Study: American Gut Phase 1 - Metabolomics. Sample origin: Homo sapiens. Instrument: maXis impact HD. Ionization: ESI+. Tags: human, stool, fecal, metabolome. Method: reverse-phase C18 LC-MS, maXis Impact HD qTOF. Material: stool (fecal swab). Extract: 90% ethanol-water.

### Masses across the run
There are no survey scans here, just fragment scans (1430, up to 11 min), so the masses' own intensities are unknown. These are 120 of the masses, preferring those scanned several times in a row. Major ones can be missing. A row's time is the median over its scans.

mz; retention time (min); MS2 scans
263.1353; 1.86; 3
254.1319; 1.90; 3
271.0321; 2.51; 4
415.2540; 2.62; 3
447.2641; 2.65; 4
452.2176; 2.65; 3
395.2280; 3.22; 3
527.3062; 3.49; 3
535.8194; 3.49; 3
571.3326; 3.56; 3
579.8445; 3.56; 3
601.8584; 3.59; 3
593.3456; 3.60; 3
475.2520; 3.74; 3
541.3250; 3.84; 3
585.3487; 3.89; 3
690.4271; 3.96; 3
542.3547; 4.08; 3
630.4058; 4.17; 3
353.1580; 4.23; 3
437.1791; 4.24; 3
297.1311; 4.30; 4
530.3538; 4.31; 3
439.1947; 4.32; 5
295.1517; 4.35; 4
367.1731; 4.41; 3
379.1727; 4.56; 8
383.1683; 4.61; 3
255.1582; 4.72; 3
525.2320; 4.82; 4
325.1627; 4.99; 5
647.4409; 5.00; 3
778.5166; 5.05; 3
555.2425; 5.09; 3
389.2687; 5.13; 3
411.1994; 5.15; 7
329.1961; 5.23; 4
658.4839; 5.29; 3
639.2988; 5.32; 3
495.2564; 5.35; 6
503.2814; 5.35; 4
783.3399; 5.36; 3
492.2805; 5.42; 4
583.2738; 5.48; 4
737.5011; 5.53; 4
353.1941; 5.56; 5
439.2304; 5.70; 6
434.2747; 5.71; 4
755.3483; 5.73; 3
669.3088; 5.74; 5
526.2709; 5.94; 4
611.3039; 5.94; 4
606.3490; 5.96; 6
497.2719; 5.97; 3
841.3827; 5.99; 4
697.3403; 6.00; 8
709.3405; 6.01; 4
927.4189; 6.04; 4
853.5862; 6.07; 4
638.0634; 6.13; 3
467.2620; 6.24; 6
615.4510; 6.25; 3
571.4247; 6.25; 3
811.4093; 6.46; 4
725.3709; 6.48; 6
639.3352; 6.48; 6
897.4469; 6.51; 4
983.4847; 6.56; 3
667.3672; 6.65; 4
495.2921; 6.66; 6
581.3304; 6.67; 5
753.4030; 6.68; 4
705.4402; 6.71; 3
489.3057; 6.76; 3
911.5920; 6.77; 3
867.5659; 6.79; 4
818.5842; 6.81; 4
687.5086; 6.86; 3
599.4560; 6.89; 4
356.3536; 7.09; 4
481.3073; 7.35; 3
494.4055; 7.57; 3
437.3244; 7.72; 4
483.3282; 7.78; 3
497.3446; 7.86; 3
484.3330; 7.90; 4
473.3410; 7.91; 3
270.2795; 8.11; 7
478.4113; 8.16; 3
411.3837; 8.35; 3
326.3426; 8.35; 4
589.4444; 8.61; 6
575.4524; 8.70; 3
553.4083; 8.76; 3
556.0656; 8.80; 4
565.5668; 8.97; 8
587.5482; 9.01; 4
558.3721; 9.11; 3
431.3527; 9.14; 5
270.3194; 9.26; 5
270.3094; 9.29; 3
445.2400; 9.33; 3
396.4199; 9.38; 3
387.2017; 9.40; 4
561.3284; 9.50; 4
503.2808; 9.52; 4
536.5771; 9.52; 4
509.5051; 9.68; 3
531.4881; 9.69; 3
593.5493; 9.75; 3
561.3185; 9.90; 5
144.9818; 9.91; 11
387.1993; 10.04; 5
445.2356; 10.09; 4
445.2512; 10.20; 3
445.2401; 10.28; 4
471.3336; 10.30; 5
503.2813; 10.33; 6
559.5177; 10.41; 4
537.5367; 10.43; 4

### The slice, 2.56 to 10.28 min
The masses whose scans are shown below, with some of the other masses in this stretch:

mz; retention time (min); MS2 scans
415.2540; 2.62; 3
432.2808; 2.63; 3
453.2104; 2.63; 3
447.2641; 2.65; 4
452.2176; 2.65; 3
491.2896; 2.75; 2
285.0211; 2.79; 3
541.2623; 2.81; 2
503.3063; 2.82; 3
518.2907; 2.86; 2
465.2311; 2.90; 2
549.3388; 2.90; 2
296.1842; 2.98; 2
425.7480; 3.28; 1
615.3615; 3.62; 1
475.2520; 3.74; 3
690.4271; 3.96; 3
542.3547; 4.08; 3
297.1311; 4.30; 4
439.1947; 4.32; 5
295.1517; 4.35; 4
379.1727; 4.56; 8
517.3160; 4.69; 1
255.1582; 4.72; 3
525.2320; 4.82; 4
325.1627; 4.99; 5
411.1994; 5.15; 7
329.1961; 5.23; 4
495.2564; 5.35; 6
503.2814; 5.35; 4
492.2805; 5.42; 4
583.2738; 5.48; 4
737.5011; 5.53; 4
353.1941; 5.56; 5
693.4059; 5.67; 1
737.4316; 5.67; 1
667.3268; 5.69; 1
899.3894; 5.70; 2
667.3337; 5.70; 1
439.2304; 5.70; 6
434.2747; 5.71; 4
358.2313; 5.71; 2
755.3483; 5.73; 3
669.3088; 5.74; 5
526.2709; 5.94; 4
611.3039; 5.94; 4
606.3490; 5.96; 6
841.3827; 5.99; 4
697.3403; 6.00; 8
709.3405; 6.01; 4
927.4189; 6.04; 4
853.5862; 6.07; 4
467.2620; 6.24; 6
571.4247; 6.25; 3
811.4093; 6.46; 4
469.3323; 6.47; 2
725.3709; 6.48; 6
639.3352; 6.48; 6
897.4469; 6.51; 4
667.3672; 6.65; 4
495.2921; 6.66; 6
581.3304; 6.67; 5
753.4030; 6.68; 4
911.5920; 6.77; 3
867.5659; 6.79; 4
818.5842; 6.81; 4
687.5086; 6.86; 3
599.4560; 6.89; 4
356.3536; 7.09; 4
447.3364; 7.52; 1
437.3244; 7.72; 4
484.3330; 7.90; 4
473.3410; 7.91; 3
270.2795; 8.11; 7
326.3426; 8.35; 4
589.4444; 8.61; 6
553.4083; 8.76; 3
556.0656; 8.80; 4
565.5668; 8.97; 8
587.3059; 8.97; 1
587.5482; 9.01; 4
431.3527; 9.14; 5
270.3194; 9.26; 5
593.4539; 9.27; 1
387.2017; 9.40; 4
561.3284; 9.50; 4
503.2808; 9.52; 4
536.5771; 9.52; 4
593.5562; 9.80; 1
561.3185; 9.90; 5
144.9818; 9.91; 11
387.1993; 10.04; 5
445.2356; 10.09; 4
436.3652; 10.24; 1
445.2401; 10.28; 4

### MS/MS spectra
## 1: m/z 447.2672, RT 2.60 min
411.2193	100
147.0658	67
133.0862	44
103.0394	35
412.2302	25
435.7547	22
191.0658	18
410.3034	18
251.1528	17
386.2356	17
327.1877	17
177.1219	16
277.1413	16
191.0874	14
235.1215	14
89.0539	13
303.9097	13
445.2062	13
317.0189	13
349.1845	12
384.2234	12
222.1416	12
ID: Mass differences fit H2O + NH3 to 412.2302. Small ions: 133.0862 C6H13O3+, 103.0394 C4H7O3+. Often a marker: 133.0862 (polyethylene glycol unit); isomers are possible.

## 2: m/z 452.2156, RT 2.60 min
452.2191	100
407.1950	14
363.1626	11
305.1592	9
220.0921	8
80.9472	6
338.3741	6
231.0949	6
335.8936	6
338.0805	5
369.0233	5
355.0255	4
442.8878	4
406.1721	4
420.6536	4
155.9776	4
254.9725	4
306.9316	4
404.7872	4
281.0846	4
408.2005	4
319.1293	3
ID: Mass differences fit CH3NO to 407.1950, C2H6O to 406.1721.

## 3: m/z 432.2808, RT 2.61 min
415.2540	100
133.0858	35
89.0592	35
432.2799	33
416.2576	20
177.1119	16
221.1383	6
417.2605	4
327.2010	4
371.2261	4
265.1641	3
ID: [M+NH4]+ of C18H38O10, probably Nonaethylene glycol, OCCOCCOCCOCCOCCOCCOCCOCCOCCO. Class: Organooxygen compounds.
Annotated peaks: 432.2799 C18H42NO10+ precursor | 415.2540 C18H39O10+ loss of NH3 | 221.1383 C10H21O5+ from *CCOCCOCCOCCOCCO | 177.1119 C8H17O4+ from *CCOCCOCCOCCO | 133.0858 C6H13O3+ from *CCOCCOCCO | 89.0592 C4H9O2+ from *CCOCCO
Chance of each structure for C18H38O10 [M+NH4]+: Nonaethylene glycol, OCCOCCOCCOCCOCCOCCOCCOCCOCCO: 0.87 | not listed: 0.13

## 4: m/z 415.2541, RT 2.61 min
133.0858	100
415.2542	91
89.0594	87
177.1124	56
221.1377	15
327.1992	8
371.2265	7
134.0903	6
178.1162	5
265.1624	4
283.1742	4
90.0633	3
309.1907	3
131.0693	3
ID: Elutes with scan 3, and the two masses fit one molecule, C18H38O10, as [M+NH4]+ there and [M+H]+ here. Putatively Nonaethylene glycol (C18H38O10, [M+H]+): O(CCO)CCOCCOCCOCCOCCOCCOCCOCCO Isomers are not excluded.
Annotated peaks: 415.2542 C18H39O10+ precursor | 371.2265 C16H35O9+ loss of C2H4O | 327.1992 C14H31O8+ from *OCCOCCOCCOCCOCCOCCOCCO | 309.1907 C14H29O7+ from *CCOCCOCCOCCOCCOCCOCCO | 283.1742 C12H27O7+ from *OCCOCCOCCOCCOCCOCCO | 221.1377 C10H21O5+ from *CCOCCOCCOCCOCCO | 177.1124 C8H17O4+ from *CCOCCOCCOCCO | 133.0858 C6H13O3+ from *CCOCCOCCO | 131.0693 C6H11O3+ | 89.0594 C4H9O2+ from *CCOCCO

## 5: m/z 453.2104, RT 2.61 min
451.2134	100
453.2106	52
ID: Comes out with scan 3, and together they fit one molecule, C18H38O10, as [M+NH4]+ there and [M+K]+ here. The ion is then C18H38KO10+.

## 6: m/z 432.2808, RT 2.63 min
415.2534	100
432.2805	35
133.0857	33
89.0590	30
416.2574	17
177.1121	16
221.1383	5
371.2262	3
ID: [M+NH4]+ of C18H38O10, probably Nonaethylene glycol, OCCOCCOCCOCCOCCOCCOCCOCCOCCO. Class: Organooxygen compounds.
Annotated peaks: 432.2805 C18H42NO10+ precursor | 415.2534 C18H39O10+ loss of NH3 | 221.1383 C10H21O5+ from *CCOCCOCCOCCOCCO | 177.1121 C8H17O4+ from *CCOCCOCCOCCO | 133.0857 C6H13O3+ from *CCOCCOCCO | 89.0590 C4H9O2+ from *CCOCCO
Chance of each structure for C18H38O10 [M+NH4]+: Nonaethylene glycol, OCCOCCOCCOCCOCCOCCOCCOCCOCCO: 0.87 | not listed: 0.13

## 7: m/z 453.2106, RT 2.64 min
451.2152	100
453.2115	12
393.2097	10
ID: Elutes with scan 3, and together they fit one molecule, C18H38O10, as [M+NH4]+ there and [M+K]+ here. The ion is then C18H38KO10+.

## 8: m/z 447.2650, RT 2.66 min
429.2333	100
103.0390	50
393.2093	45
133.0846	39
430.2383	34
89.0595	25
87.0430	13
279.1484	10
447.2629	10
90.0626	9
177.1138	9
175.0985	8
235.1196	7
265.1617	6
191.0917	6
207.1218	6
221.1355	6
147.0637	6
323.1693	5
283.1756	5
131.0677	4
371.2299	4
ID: Small ions: 103.0390 C4H7O3+, 89.0595 C4H9O2+, 87.0430 C4H7O2+. Often a marker: 89.0595 (polyethylene glycol unit); isomers are possible.

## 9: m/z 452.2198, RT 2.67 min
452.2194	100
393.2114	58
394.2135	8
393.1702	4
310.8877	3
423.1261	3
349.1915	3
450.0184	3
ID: Ranked ion formulas (unconfirmed): C23H35NO6P+ 0.12.

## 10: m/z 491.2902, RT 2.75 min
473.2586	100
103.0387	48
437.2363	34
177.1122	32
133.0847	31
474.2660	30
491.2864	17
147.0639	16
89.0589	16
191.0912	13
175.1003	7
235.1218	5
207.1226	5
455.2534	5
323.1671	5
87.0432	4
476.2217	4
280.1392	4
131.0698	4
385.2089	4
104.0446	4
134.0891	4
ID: Ion formula probably C28H44O5P+. This spectrum alone may not be enough to confirm it.

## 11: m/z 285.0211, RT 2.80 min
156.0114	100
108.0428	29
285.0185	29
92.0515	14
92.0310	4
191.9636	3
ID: The ion is C10H10ClN4O2S+. Class: Benzene and substituted derivatives. This scan alone may not settle the call.
Annotated peaks: 285.0185 C10H10ClN4O2S+ precursor | 156.0114 C6H6NO2S+ | 108.0428 C4H4N4+•

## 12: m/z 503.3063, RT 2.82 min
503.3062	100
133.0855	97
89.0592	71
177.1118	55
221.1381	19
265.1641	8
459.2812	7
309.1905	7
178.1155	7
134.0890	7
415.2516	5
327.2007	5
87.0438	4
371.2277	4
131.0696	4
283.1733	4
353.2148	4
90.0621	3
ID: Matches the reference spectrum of undecaethylene glycol. Formula C22H46O12, ion [M+H]+, structure C(COCCOCCOCCOCCOCCO)OCCOCCOCCOCCOCCO.
Annotated peaks: 503.3062 C22H47O12+ precursor | 459.2812 C20H43O11+ loss of C2H4O | 327.2007 C14H31O8+ from *OCCOCCOCCOCCOCCOCCOCCO | 283.1733 C12H27O7+ from *OCCOCCOCCOCCOCCOCCO | 265.1641 C12H25O6+ from *CCOCCOCCOCCOCCOCCO | 221.1381 C10H21O5+ from *CCOCCOCCOCCOCCO | 177.1118 C8H17O4+ from *CCOCCOCCOCCO | 133.0855 C6H13O3+ from *CCOCCOCCO | 131.0696 C6H11O3+ | 89.0592 C4H9O2+ from *CCOCCO | 87.0438 C4H7O2+

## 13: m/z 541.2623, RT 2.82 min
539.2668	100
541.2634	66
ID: Elutes with scan 12, and the two masses fit one molecule, C22H46O12, as [M+H]+ there and [M+K]+ here. That would make the ion C22H46KO12+.

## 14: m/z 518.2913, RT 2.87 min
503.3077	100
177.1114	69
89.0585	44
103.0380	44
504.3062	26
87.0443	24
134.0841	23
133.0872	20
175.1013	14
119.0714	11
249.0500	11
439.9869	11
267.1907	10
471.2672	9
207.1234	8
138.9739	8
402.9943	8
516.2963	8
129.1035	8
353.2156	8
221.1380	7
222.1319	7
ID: Small ions: 103.0380 C4H7O3+, 87.0443 C4H7O2+.

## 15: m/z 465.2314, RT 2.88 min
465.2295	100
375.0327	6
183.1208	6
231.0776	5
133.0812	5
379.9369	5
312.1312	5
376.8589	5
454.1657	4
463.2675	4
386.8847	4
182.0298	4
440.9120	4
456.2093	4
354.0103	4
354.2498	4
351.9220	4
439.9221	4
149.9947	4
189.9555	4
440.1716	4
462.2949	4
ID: Ion formula probably C19H38NaO11+. Another ion of the same compound would help confirm this.

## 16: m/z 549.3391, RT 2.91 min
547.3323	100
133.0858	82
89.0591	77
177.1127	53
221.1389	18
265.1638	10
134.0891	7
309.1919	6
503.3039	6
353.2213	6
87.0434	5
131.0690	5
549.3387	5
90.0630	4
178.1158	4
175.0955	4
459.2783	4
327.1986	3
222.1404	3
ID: Small ions: 89.0591 C4H9O2+, 87.0434 C4H7O2+. Often a marker: 89.0591 (polyethylene glycol unit); isomers are possible.

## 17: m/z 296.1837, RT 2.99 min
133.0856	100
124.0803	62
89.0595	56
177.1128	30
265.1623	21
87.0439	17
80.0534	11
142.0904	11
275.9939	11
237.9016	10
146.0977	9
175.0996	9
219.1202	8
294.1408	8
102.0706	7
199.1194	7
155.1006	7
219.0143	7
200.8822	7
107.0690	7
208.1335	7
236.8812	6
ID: Small ions: 89.0595 C4H9O2+, 87.0439 C4H7O2+. Often a marker: 89.0595 (polyethylene glycol unit); isomers are possible.

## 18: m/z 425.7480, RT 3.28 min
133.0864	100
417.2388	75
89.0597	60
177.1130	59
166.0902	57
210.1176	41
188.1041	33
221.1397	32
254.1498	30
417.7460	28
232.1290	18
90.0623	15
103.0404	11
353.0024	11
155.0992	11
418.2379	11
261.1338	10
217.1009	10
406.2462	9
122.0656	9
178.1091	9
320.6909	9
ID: Small ions: 133.0864 C6H13O3+, 89.0597 C4H9O2+. Often a marker: 133.0864 (polyethylene glycol unit), 89.0597 (polyethylene glycol unit); isomers are possible.

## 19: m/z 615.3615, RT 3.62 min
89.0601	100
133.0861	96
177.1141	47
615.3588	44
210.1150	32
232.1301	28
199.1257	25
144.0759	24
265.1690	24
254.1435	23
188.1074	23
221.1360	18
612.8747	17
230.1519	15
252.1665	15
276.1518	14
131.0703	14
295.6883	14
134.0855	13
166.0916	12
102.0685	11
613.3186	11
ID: Small ions: 144.0759 C5H10N3O2+, 133.0861 C6H13O3+, 131.0703 C6H11O3+, 89.0601 C4H9O2+. Often a marker: 133.0861 (polyethylene glycol unit), 89.0601 (polyethylene glycol unit); isomers are possible.

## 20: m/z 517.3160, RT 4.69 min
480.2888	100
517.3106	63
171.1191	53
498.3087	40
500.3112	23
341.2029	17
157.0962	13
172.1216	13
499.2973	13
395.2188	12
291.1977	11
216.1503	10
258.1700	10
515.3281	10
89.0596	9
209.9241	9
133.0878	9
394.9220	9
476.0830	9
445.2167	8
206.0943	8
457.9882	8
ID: Small ions: 89.0596 C4H9O2+.

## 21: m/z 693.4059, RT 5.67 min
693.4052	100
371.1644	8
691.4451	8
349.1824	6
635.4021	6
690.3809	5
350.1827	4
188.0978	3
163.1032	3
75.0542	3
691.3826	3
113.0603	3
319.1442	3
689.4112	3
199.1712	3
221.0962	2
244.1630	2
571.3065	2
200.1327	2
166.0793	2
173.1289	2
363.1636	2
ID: Small ions: 113.0603 C6H9O2+, 75.0542 C2H7N2O+.

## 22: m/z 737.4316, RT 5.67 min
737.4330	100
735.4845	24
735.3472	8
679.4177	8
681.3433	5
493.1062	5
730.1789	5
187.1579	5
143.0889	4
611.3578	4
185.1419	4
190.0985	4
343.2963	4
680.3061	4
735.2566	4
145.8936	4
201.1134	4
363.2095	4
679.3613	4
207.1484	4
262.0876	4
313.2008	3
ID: Ion formula probably C34H66NaO15+. Another ion of the same compound would help confirm this.

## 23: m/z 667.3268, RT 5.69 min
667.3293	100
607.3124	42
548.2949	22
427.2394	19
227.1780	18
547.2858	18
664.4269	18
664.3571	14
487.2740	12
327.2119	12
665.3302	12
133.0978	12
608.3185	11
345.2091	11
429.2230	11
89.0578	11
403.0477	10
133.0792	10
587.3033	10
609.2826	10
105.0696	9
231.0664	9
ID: Ion formula probably C32H52NaO13+. This scan alone may not settle the call.
Annotated peaks: 667.3293 C32H52NaO13+ precursor | 607.3124 C32H47O11+ | 487.2740 C21H43O12+ | 429.2230 C23H34NaO6+ | 227.1780 C17H23+ | 105.0696 C8H9+

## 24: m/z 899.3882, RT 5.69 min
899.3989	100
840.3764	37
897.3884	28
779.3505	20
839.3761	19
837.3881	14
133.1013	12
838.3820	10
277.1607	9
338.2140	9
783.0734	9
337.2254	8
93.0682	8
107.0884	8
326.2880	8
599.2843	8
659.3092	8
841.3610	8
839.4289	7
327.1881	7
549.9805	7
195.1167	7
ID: Ion formula probably C41H64NaO20+. This scan alone may not settle the call.
Annotated peaks: 837.3881 C40H62NaO17+ loss of CH2O3 | 779.3505 C39H55O16+ | 195.1167 C15H15+ | 133.1013 C10H13+

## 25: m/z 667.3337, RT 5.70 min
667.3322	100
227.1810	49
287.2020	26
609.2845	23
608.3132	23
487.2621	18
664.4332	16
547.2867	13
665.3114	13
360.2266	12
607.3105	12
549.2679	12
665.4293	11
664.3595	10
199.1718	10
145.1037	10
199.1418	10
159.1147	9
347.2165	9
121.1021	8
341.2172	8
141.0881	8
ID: Ion formula probably C32H52NaO13+. This scan alone may not settle the call.

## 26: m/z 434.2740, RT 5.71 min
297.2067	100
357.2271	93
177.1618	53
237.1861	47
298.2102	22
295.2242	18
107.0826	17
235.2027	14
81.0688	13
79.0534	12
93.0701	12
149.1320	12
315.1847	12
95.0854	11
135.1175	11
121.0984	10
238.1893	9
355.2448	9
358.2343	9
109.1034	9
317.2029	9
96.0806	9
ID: The ion is C21H40NO8+. This scan alone may not settle the call.
Annotated peaks: 357.2271 C19H33O6+ loss of C2H7NO2 | 297.2067 C17H29O4+ | 149.1320 C11H17+ | 135.1175 C10H15+ | 95.0854 C7H11+ | 93.0701 C7H9+ | 81.0688 C6H9+ | 79.0534 C6H7+

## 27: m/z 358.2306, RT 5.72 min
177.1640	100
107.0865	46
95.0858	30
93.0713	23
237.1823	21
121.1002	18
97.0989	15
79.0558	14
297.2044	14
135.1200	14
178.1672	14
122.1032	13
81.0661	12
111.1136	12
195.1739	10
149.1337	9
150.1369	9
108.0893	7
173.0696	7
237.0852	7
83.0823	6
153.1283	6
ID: Small ions: 121.1002 C9H13+, 95.0858 C7H11+.

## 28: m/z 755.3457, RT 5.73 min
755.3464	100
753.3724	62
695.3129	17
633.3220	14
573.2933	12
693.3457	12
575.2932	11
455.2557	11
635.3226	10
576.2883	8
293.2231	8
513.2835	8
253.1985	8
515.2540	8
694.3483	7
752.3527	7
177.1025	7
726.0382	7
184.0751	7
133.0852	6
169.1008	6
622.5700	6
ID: Ion formula probably C35H56NaO16+. Another ion of the same compound would help confirm this.

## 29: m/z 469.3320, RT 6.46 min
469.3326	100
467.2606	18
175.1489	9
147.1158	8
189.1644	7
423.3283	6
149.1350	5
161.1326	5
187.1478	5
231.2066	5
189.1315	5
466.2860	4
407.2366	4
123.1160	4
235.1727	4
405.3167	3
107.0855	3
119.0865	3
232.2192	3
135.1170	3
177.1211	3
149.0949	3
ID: Ion formula probably C30H45O4+.

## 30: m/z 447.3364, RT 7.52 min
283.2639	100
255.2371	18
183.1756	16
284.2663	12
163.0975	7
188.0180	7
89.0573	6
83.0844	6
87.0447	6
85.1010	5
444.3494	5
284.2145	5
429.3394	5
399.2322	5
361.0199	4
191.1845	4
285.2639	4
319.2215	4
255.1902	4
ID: Small ions: 87.0447 C4H7O2+, 85.1010 C6H13+, 83.0844 C6H11+.

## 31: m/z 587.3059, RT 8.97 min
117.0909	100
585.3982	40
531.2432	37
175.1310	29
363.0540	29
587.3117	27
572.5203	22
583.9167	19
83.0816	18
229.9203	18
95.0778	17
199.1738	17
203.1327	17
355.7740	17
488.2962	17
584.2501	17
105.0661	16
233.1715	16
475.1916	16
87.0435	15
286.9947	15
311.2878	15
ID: Mass differences fit C4H8 to 531.2432. Small ions: 87.0435 C4H7O2+.

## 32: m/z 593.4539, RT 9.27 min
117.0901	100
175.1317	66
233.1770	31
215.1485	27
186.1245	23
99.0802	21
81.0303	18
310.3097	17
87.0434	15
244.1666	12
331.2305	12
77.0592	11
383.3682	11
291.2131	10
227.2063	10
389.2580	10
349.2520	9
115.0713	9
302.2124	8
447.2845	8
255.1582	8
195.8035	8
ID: Ion formula probably C34H66KO5+. Another ion of the same compound would help confirm this.
Annotated peaks: 255.1582 C14H23O4+ | 175.1317 C9H19O3+ | 117.0901 C6H13O2+ | 99.0802 C6H11O+ | 87.0434 C4H7O2+ | 77.0592 C3H9O2+

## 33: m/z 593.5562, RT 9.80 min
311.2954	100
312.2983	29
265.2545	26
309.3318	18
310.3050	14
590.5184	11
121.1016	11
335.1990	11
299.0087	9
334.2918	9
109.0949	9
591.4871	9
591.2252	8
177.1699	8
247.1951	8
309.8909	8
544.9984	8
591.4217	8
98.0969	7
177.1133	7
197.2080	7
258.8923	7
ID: Small ions: 121.1016 C9H13+, 98.0969 C6H12N+.

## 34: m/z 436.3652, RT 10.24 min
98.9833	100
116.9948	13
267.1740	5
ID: Ion formula probably C24H52O4P+. What was isolated is the M+1 isotope of that ion.

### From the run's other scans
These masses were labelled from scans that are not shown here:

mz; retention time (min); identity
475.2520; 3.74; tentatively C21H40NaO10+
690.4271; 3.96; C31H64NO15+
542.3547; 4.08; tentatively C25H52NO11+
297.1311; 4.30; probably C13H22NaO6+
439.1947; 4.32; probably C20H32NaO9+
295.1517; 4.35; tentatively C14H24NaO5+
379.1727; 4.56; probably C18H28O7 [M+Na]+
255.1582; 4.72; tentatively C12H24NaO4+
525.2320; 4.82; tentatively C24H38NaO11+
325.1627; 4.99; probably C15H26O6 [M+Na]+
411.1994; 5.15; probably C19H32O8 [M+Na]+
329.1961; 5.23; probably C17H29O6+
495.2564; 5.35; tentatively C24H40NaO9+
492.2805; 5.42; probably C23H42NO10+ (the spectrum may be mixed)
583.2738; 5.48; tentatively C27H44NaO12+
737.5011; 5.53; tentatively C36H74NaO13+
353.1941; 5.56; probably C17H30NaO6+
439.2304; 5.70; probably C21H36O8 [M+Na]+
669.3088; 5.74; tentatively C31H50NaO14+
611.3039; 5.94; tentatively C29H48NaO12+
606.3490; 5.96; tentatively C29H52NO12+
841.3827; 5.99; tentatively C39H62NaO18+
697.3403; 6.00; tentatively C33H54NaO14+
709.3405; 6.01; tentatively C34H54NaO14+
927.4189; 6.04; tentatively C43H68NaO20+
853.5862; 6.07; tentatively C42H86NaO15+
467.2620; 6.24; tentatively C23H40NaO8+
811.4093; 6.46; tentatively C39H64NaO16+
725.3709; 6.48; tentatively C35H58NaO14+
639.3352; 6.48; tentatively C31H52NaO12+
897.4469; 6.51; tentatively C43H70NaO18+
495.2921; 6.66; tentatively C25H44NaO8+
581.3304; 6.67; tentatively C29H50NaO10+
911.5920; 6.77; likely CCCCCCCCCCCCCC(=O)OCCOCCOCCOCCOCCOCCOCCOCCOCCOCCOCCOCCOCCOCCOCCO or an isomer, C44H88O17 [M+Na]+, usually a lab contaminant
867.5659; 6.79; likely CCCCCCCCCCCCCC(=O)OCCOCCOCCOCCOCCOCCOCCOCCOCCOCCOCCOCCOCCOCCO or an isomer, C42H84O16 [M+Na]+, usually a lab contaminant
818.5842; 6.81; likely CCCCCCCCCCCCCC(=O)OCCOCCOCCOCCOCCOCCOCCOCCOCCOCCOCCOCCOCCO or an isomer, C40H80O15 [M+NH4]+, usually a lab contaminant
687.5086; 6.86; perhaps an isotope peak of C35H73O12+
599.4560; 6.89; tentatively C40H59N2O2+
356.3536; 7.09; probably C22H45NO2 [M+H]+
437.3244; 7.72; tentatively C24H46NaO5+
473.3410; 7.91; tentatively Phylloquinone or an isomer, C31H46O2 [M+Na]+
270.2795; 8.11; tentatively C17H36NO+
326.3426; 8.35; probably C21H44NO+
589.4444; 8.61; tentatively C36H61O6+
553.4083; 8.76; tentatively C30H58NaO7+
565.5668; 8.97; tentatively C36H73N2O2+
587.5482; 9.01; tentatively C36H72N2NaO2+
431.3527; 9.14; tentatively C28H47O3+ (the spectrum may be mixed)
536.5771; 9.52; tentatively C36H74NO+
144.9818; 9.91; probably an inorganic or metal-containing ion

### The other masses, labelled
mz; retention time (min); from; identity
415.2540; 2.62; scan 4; putatively Nonaethylene glycol, C18H38O10 [M+H]+, usually a lab contaminant
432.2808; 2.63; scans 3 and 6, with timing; probably [M+NH4]+ of the molecule that gives 415.2540 (putatively Nonaethylene glycol), usually a lab contaminant
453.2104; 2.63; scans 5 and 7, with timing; probably [M+K]+ of the molecule that gives 415.2540 (putatively Nonaethylene glycol), usually a lab contaminant
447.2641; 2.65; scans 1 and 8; unknown
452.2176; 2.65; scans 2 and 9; unknown
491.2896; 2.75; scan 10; tentatively C28H44O5P+
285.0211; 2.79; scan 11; probably C10H10ClN4O2S+
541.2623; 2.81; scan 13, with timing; probably [M+K]+ of the molecule that gives 503.3063 (putatively undecaethylene glycol), usually a lab contaminant
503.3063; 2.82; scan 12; putatively undecaethylene glycol, C22H46O12 [M+H]+, usually a lab contaminant
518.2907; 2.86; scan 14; unknown
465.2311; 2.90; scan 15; tentatively C19H38NaO11+
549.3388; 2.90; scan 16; unknown
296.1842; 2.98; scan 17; unknown
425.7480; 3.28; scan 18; unknown
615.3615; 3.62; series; likely a PEG-type polymer or detergent, in a series with steps of C2H4O
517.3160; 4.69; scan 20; unknown
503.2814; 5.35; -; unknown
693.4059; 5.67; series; likely a PEG-type polymer or detergent, in a series with steps of C2H4O
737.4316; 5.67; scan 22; tentatively C34H66NaO15+, in a PEG-type series, so probably a contaminant
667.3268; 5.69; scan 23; tentatively C32H52NaO13+
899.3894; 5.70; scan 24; tentatively C41H64NaO20+
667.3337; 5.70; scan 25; tentatively C32H52NaO13+
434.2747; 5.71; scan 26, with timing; probably [M+NH4]+ of the molecule that gives 439.2304 (C21H36O8)
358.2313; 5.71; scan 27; unknown
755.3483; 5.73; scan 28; tentatively C35H56NaO16+
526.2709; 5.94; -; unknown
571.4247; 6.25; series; likely a PEG-type polymer or detergent, in a series with steps of C2H4O
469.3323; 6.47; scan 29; tentatively C30H45O4+
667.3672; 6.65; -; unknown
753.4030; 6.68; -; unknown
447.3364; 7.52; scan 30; unknown
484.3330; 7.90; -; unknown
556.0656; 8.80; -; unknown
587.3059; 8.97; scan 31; unknown
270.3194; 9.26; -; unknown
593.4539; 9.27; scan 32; tentatively C34H66KO5+
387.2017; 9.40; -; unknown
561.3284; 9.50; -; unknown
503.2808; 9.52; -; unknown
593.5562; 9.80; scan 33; unknown
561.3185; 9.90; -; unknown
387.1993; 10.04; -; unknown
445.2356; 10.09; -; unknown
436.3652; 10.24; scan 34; perhaps an isotope peak of C24H52O4P+
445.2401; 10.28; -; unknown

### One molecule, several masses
- At 2.62 min, 3 masses probably come from one molecule, putatively Nonaethylene glycol (C18H38O10), usually a lab contaminant: 415.2540 [M+H]+, 432.2808 [M+NH4]+ and 453.2104 [M+K]+.
- At 2.82 min, 2 masses probably come from one molecule, putatively undecaethylene glycol (C22H46O12), usually a lab contaminant: 503.3063 [M+H]+ and 541.2623 [M+K]+.
- At 5.70 min, 2 masses probably come from one molecule, C21H36O8: 439.2304 [M+Na]+ and 434.2747 [M+NH4]+.